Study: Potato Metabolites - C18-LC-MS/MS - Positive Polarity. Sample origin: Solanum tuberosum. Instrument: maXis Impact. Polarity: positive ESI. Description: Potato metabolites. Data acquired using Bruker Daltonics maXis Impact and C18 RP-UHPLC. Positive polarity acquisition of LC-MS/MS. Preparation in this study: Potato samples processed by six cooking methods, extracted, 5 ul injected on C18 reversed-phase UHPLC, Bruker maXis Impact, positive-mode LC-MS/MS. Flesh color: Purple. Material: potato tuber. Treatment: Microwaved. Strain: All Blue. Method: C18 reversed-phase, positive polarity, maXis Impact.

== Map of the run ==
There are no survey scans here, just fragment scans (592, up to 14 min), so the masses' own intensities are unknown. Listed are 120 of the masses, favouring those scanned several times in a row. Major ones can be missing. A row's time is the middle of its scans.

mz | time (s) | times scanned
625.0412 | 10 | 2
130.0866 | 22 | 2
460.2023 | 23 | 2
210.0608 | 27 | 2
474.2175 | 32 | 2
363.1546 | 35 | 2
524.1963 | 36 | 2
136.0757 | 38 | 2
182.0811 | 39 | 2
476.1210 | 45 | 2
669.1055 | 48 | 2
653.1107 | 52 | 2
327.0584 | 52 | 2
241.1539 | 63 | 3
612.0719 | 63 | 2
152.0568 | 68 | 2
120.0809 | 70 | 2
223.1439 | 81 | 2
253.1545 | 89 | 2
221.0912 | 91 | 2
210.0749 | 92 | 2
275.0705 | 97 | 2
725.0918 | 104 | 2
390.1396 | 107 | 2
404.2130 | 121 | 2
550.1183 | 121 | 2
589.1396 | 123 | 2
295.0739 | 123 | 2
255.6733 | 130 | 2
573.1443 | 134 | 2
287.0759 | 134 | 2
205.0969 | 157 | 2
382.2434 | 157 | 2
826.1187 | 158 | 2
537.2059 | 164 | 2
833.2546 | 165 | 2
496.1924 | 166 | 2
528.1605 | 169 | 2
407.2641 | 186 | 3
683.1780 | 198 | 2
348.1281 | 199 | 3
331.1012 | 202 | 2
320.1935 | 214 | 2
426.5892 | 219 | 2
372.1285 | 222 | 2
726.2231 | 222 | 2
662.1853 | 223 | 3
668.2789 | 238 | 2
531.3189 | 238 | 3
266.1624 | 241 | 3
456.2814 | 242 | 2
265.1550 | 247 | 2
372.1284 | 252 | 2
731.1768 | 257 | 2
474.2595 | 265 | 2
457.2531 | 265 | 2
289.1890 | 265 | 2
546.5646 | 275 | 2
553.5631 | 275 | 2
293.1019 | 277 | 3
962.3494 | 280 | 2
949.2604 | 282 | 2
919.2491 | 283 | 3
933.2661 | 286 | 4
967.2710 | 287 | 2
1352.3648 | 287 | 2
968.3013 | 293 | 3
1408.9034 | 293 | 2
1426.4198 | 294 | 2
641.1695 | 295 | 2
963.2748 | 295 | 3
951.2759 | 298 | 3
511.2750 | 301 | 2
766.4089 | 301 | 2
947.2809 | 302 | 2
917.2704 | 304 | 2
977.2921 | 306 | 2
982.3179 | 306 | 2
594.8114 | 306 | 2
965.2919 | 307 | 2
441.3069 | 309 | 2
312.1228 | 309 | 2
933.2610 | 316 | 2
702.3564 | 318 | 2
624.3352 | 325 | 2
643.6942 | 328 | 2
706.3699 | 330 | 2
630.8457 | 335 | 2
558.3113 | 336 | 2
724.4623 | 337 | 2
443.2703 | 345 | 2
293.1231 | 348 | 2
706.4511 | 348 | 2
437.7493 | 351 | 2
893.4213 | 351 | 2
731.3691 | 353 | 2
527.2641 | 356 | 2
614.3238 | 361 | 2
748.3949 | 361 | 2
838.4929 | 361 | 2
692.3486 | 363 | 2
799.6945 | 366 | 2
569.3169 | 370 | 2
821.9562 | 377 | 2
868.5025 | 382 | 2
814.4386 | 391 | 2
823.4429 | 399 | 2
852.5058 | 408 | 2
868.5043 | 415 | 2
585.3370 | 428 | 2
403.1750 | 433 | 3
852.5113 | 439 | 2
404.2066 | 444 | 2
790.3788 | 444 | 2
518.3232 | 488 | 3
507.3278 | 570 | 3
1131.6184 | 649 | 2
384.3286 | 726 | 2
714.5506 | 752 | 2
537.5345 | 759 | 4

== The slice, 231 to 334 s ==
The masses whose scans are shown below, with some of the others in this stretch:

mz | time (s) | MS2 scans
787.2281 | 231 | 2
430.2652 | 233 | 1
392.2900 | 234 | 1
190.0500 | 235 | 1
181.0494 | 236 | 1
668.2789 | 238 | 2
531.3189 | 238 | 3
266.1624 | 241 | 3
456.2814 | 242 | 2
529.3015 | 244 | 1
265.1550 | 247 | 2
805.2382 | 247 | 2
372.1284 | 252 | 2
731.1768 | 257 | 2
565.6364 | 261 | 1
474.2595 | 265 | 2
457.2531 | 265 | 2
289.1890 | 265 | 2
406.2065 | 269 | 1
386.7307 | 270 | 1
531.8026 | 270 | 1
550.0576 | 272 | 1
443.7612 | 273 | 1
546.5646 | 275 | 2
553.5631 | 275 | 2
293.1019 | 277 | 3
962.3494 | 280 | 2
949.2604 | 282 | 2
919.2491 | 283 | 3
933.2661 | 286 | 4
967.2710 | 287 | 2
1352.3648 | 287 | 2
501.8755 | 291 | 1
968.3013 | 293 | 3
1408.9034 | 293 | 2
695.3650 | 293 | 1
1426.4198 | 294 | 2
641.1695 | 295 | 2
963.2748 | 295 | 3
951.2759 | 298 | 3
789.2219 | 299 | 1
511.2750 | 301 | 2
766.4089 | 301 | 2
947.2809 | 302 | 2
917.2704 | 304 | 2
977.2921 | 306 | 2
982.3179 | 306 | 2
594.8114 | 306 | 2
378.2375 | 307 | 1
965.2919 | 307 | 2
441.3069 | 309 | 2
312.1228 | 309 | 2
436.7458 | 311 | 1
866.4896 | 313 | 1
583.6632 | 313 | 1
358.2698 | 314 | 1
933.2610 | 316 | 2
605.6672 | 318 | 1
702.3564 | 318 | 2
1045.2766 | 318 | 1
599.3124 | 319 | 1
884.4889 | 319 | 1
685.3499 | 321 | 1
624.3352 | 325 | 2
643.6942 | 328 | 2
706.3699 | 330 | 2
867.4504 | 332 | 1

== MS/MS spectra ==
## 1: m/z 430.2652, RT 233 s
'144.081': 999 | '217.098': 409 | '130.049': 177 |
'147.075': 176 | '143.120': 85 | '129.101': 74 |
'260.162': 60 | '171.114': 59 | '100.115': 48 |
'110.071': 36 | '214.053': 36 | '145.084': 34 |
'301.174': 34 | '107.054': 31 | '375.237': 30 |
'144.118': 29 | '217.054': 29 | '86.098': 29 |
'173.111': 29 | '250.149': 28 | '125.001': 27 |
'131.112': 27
Ion C19H36N5O6+, likely [M+H]+ of C19H35N5O6; structure open. Estimated probability 0.94.
Peaks: m/z 144.081 C10H10N+ | m/z 217.098 C12H13N2O2+

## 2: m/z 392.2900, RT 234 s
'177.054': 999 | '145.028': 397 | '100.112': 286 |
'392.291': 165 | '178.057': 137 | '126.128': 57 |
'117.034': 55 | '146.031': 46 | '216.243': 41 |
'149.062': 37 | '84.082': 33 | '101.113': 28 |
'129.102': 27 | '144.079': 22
Ion C22H38N3O3+, likely [M+H]+ of C22H37N3O3; structure open. Estimated probability 0.93.
Peaks: m/z 100.112 C6H14N+ | m/z 117.034 C8H5O+ | m/z 126.128 C8H16N+ | m/z 145.028 C9H5O2+ | m/z 177.054 C10H9O3+ | m/z 216.243 C12H30N3+ loss of C10H8O3 | m/z 392.291 C22H38N3O3+ precursor
Structure candidates for C22H37N3O3 [M+H]+, most likely first: COc1cc(C=CC(=O)N(CCCCN(C)C)CCCCN(C)C)ccc1O (in silico), p=0.21 | not listed, p=0.79

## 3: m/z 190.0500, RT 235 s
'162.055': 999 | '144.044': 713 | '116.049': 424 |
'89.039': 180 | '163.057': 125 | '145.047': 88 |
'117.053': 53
Putatively Kynurenic acid (C10H7NO3, [M+H]+): OC(=O)c1cc(O)c2ccccc2n1 Alternative with the same formula: 1-oxo-1,2-dihydroisoquinoline-3-carboxylic acid (O=C(O)c1cc2ccccc2c(=O)[nH]1). Compound class: Organoheterocyclic compounds / Quinolines and derivatives.
Peaks: m/z 89.039 C7H5+ loss of C3H3NO3 | m/z 116.049 C8H6N+ loss of C2H2O3 | m/z 144.044 C9H6NO+ loss of CH2O2 | m/z 162.055 C9H8NO2+ loss of CO

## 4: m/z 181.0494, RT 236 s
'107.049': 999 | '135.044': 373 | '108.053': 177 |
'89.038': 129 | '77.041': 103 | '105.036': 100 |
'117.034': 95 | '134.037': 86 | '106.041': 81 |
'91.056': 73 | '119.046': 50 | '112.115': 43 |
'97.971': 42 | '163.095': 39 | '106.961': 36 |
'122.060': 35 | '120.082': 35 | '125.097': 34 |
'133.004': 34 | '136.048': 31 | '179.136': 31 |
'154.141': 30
Ion C9H9O4+, likely [M+H]+ of C9H8O4; structure open. Estimated probability 0.90.
Peaks: m/z 89.038 C7H5+ loss of C2H4O4 | m/z 107.049 C7H7O+ loss of C2H2O3 | m/z 117.034 C8H5O+ loss of CH2O2 + H2O | m/z 135.044 C8H7O2+ loss of CH2O2

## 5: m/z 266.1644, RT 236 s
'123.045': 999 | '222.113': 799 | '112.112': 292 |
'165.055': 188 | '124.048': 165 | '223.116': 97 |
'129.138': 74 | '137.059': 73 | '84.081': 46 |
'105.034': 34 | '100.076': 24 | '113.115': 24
Low-mass fragments fit 129.138 C7H17N2+, 112.112 C7H14N+.

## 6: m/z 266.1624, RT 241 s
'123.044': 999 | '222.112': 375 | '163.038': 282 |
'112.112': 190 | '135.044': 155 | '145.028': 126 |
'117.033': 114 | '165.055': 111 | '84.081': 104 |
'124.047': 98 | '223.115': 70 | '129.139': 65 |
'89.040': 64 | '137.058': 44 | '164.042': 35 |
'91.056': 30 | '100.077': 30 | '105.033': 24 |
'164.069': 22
Low-mass fragments fit 129.139 C7H17N2+, 112.112 C7H14N+, 89.040 C7H5+, 84.081 C5H10N+.

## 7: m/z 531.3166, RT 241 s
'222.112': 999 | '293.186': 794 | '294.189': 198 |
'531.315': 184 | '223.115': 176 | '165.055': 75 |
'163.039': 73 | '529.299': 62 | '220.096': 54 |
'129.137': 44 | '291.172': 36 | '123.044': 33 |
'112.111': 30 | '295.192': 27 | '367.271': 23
Composition C28H43N4O6+; not identified further. Estimated probability 1.00.
Peaks: m/z 129.137 C7H17N2+ | m/z 163.039 C9H7O3+ | m/z 165.055 C9H9O3+ | m/z 220.096 C12H14NO3+ | m/z 222.112 C12H16NO3+ | m/z 293.186 C16H25N2O3+ | m/z 531.315 C28H43N4O6+ precursor

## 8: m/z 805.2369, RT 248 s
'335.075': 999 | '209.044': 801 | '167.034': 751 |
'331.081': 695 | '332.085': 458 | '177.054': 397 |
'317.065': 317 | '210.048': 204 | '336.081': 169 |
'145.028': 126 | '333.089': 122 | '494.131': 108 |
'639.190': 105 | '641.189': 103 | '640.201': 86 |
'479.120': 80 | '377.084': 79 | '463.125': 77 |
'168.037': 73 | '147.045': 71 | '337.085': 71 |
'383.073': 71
Ion C34H45O22+, likely [M+H]+ of C34H44O22; structure open. Estimated probability 0.93.
Peaks: m/z 145.028 C9H5O2+ | m/z 147.045 C9H7O2+ | m/z 167.034 C8H7O4+ | m/z 177.054 C10H9O3+ | m/z 209.044 C10H9O5+ | m/z 317.065 C16H13O7+ | m/z 331.081 C17H15O7+ | m/z 335.075 C16H15O8+ | m/z 377.084 C18H17O9+ | m/z 463.125 C22H23O11+ | m/z 479.120 C22H23O12+ | m/z 639.190 C29H35O16+ loss of C5H10O6

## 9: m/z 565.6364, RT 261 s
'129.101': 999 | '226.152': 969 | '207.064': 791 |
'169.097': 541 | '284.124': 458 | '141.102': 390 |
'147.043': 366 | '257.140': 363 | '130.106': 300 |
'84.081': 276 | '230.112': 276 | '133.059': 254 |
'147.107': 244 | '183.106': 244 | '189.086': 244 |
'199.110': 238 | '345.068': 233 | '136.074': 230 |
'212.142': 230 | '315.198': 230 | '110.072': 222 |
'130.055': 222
Low-mass fragments fit 84.081 C5H10N+.

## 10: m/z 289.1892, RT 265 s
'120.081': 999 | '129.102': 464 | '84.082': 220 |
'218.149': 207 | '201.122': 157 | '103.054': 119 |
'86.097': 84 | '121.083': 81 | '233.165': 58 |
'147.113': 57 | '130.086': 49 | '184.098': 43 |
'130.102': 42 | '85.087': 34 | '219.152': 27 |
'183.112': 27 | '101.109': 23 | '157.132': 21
Low-mass fragments fit 120.081 C8H10N+, 103.054 C8H7+, 86.097 C5H12N+, 84.082 C5H10N+.

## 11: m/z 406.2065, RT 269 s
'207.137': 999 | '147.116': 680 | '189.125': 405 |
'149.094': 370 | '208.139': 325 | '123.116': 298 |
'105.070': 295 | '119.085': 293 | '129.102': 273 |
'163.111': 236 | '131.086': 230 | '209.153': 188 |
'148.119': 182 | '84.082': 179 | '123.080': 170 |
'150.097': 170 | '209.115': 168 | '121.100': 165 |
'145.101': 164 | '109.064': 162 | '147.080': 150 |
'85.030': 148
Ion C18H32NO9+, likely [M+NH4]+ of C18H28O9; structure open. Estimated probability 0.88.
Peaks: m/z 105.070 C8H9+ | m/z 109.064 C7H9O+ | m/z 119.085 C9H11+ | m/z 121.100 C9H13+ | m/z 123.080 C8H11O+ | m/z 123.116 C9H15+ | m/z 131.086 C10H11+ | m/z 145.101 C11H13+ | m/z 147.080 C10H11O+ | m/z 147.116 C11H15+ | m/z 163.111 C11H15O+ | m/z 207.137 C13H19O2+ loss of C5H13NO7 | m/z 209.153 C13H21O2+ loss of C5H11NO7

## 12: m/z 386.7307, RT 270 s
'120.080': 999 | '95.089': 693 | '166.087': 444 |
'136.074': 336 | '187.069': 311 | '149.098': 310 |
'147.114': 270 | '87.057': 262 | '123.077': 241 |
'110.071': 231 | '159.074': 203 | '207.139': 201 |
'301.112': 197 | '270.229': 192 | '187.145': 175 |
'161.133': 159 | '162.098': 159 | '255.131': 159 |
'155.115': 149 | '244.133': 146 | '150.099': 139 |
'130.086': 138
Low-mass fragments fit 161.133 C12H17+, 120.080 C8H10N+.

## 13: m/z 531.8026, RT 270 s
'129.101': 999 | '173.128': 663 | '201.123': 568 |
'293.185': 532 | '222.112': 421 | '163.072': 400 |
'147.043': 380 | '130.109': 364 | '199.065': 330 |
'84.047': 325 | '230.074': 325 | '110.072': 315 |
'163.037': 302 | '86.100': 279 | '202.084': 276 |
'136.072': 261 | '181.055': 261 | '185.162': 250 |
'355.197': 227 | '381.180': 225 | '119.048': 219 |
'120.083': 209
No annotation.

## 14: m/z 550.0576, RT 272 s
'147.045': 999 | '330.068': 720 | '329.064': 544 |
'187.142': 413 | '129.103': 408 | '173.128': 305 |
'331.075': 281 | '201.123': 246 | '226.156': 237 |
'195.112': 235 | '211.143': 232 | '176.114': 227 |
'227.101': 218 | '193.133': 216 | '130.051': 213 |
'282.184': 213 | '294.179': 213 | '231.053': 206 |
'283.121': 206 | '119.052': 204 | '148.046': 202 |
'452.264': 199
Low-mass fragments fit 129.103 C6H13N2O+.

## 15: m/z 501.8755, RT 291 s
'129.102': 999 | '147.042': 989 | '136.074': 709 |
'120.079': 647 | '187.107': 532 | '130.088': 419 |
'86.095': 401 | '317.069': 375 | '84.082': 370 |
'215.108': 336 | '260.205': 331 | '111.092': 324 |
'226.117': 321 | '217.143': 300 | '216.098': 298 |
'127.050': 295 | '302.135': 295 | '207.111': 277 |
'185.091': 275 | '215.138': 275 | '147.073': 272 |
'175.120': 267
Low-mass fragments fit 127.050 C5H7N2O2+, 111.092 C6H11N2+, 86.095 C5H12N+, 84.082 C5H10N+.

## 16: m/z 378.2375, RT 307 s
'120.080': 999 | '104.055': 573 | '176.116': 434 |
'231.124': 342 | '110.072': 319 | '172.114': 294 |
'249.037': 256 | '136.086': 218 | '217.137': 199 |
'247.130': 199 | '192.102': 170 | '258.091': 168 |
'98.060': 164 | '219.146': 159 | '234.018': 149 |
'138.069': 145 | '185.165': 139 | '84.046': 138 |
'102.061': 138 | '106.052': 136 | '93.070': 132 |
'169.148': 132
Low-mass fragments fit 136.086 C7H10N3+, 93.070 C7H9+.

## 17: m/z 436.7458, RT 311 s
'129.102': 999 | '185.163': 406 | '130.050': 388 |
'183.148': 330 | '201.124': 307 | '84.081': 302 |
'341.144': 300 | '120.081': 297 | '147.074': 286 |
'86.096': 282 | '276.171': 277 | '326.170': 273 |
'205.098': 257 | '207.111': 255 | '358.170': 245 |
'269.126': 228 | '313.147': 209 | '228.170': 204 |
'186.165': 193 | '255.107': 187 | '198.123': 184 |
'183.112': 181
Low-mass fragments fit 130.050 C5H8NO3+, 120.081 C8H10N+, 86.096 C5H12N+, 84.081 C5H10N+.

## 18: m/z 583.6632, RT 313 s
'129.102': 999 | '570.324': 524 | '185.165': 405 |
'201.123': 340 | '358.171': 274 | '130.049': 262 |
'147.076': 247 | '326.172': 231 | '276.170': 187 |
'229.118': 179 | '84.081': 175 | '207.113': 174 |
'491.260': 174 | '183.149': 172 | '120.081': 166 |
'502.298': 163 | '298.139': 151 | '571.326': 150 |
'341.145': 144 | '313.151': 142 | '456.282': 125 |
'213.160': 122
Low-mass fragments fit 130.049 C5H8NO3+, 120.081 C8H10N+, 84.081 C5H10N+.

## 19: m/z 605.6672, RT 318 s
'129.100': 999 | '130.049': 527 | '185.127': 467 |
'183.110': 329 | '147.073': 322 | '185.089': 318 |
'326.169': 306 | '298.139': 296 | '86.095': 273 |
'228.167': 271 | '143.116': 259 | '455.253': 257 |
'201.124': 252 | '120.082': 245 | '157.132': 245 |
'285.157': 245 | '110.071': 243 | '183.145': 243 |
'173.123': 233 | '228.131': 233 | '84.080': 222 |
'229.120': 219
Low-mass fragments fit 120.082 C8H10N+, 86.095 C5H12N+, 84.080 C5H10N+.

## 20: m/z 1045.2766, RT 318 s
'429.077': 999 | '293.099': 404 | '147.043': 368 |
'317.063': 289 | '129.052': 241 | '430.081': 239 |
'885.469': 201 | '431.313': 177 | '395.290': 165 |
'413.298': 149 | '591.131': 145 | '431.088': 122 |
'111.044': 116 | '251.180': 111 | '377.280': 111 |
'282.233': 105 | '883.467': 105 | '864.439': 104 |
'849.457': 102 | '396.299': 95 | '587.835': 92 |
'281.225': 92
Best ion formula, uncertain: C48H53O26+. This scan alone may not settle the call.

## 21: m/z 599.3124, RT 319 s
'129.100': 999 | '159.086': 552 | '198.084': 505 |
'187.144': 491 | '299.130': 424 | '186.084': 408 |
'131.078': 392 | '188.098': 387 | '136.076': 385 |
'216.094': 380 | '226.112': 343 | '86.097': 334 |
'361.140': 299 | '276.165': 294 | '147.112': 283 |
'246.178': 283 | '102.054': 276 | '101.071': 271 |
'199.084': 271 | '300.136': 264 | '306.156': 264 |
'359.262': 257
Low-mass fragments fit 147.112 C6H15N2O2+, 136.076 C8H10NO+, 101.071 C4H9N2O+, 86.097 C5H12N+.

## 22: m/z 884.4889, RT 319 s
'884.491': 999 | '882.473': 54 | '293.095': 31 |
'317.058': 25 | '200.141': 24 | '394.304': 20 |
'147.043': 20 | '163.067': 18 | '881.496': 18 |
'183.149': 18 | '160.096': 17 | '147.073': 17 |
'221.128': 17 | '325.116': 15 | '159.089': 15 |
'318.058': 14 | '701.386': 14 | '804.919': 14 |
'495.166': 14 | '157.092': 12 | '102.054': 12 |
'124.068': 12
Not annotated.

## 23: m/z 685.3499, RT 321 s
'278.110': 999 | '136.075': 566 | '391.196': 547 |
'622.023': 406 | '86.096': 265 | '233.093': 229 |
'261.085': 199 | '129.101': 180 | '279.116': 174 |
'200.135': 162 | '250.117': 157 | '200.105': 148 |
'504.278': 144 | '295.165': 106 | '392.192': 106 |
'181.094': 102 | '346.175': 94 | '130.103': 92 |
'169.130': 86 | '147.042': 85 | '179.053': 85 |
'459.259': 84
Ion C34H49N6O9+, likely [M+H]+ of C34H48N6O9; structure open. This scan alone may not settle the call. Estimated probability 0.71.
Peaks: m/z 86.096 C5H12N+ | m/z 129.101 C6H13N2O+ | m/z 136.075 C8H10NO+ | m/z 233.093 C12H13N2O3+ | m/z 278.110 C8H16N5O6+ | m/z 346.175 C18H24N3O4+

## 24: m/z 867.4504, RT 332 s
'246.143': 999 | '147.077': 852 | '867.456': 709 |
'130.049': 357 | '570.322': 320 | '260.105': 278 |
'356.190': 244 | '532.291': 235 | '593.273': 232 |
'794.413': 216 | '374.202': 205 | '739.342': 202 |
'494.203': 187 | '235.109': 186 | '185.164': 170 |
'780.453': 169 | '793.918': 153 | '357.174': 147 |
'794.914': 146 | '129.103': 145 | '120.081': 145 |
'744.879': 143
Low-mass fragments fit 129.103 C6H13N2O+, 120.081 C8H10N+.

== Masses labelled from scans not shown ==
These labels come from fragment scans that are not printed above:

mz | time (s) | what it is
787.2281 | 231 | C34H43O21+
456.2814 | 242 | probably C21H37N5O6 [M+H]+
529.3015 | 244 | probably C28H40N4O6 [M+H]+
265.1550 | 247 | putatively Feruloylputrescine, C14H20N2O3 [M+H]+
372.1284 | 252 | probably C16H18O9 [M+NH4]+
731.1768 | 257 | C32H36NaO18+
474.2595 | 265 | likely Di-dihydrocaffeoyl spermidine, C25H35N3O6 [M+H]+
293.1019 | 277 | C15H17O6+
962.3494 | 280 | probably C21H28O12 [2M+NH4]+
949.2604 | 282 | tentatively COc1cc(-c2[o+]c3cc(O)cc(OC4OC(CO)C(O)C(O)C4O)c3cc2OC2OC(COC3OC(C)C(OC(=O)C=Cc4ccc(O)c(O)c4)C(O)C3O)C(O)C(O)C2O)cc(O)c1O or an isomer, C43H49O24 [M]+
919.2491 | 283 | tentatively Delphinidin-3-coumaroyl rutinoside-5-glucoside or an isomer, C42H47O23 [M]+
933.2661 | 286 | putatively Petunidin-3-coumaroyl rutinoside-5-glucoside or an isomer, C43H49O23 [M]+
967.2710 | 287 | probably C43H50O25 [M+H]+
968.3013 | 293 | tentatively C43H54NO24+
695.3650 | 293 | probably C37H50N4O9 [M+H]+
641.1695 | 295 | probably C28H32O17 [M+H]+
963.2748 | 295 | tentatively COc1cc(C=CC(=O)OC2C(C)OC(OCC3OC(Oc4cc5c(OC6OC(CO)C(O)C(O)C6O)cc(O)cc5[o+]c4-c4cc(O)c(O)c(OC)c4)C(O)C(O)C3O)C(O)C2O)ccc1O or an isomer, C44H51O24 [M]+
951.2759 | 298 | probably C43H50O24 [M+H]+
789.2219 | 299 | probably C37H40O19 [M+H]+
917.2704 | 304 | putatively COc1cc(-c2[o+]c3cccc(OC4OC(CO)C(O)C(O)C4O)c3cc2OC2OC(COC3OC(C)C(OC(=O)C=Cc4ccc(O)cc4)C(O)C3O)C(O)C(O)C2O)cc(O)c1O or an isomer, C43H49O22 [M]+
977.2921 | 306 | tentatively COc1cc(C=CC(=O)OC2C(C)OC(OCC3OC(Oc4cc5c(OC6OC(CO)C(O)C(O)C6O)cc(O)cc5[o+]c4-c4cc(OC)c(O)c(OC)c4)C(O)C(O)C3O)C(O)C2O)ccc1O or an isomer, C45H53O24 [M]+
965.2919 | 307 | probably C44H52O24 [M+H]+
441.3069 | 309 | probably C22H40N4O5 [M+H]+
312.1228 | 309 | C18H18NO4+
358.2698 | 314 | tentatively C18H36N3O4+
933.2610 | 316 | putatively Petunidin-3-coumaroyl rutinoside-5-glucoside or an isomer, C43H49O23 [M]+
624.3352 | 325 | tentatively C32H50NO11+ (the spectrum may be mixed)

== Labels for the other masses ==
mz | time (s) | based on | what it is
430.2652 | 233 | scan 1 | probably C19H35N5O6 [M+H]+
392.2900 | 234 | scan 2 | probably C22H37N3O3 [M+H]+
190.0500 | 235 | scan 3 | putatively Kynurenic acid or an isomer, C10H7NO3 [M+H]+
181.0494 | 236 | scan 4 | probably C9H8O4 [M+H]+
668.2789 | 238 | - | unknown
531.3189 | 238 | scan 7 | C28H43N4O6+
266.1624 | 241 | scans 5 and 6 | unknown
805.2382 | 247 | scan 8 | probably C34H44O22 [M+H]+
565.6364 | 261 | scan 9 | unknown
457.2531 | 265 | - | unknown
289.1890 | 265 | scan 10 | unknown
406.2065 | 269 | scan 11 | probably C18H28O9 [M+NH4]+
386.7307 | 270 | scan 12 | unknown
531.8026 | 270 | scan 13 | unknown
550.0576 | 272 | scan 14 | unknown
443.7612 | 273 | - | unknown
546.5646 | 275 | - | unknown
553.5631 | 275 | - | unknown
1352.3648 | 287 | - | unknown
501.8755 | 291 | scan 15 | unknown
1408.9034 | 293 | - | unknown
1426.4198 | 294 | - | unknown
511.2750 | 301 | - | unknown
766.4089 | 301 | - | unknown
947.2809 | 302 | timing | probably [M+H-H2O]+ of the molecule that gives 965.2919 (C44H52O24)
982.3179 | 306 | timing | probably [M+NH4]+ of the molecule that gives 965.2919 (C44H52O24)
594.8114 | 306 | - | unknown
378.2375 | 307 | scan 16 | unknown
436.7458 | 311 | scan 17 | unknown
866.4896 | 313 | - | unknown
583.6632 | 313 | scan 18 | unknown
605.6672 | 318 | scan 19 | unknown
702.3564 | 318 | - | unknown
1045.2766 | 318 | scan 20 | tentatively C48H53O26+
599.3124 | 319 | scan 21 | unknown
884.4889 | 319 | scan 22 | unknown
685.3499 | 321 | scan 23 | probably C34H48N6O9 [M+H]+
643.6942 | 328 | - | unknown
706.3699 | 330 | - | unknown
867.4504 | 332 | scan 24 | unknown

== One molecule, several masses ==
- At 307 s, 3 masses probably come from one molecule, C44H52O24: 965.2919 [M+H]+, 982.3179 [M+NH4]+ and 947.2809 [M+H-H2O]+.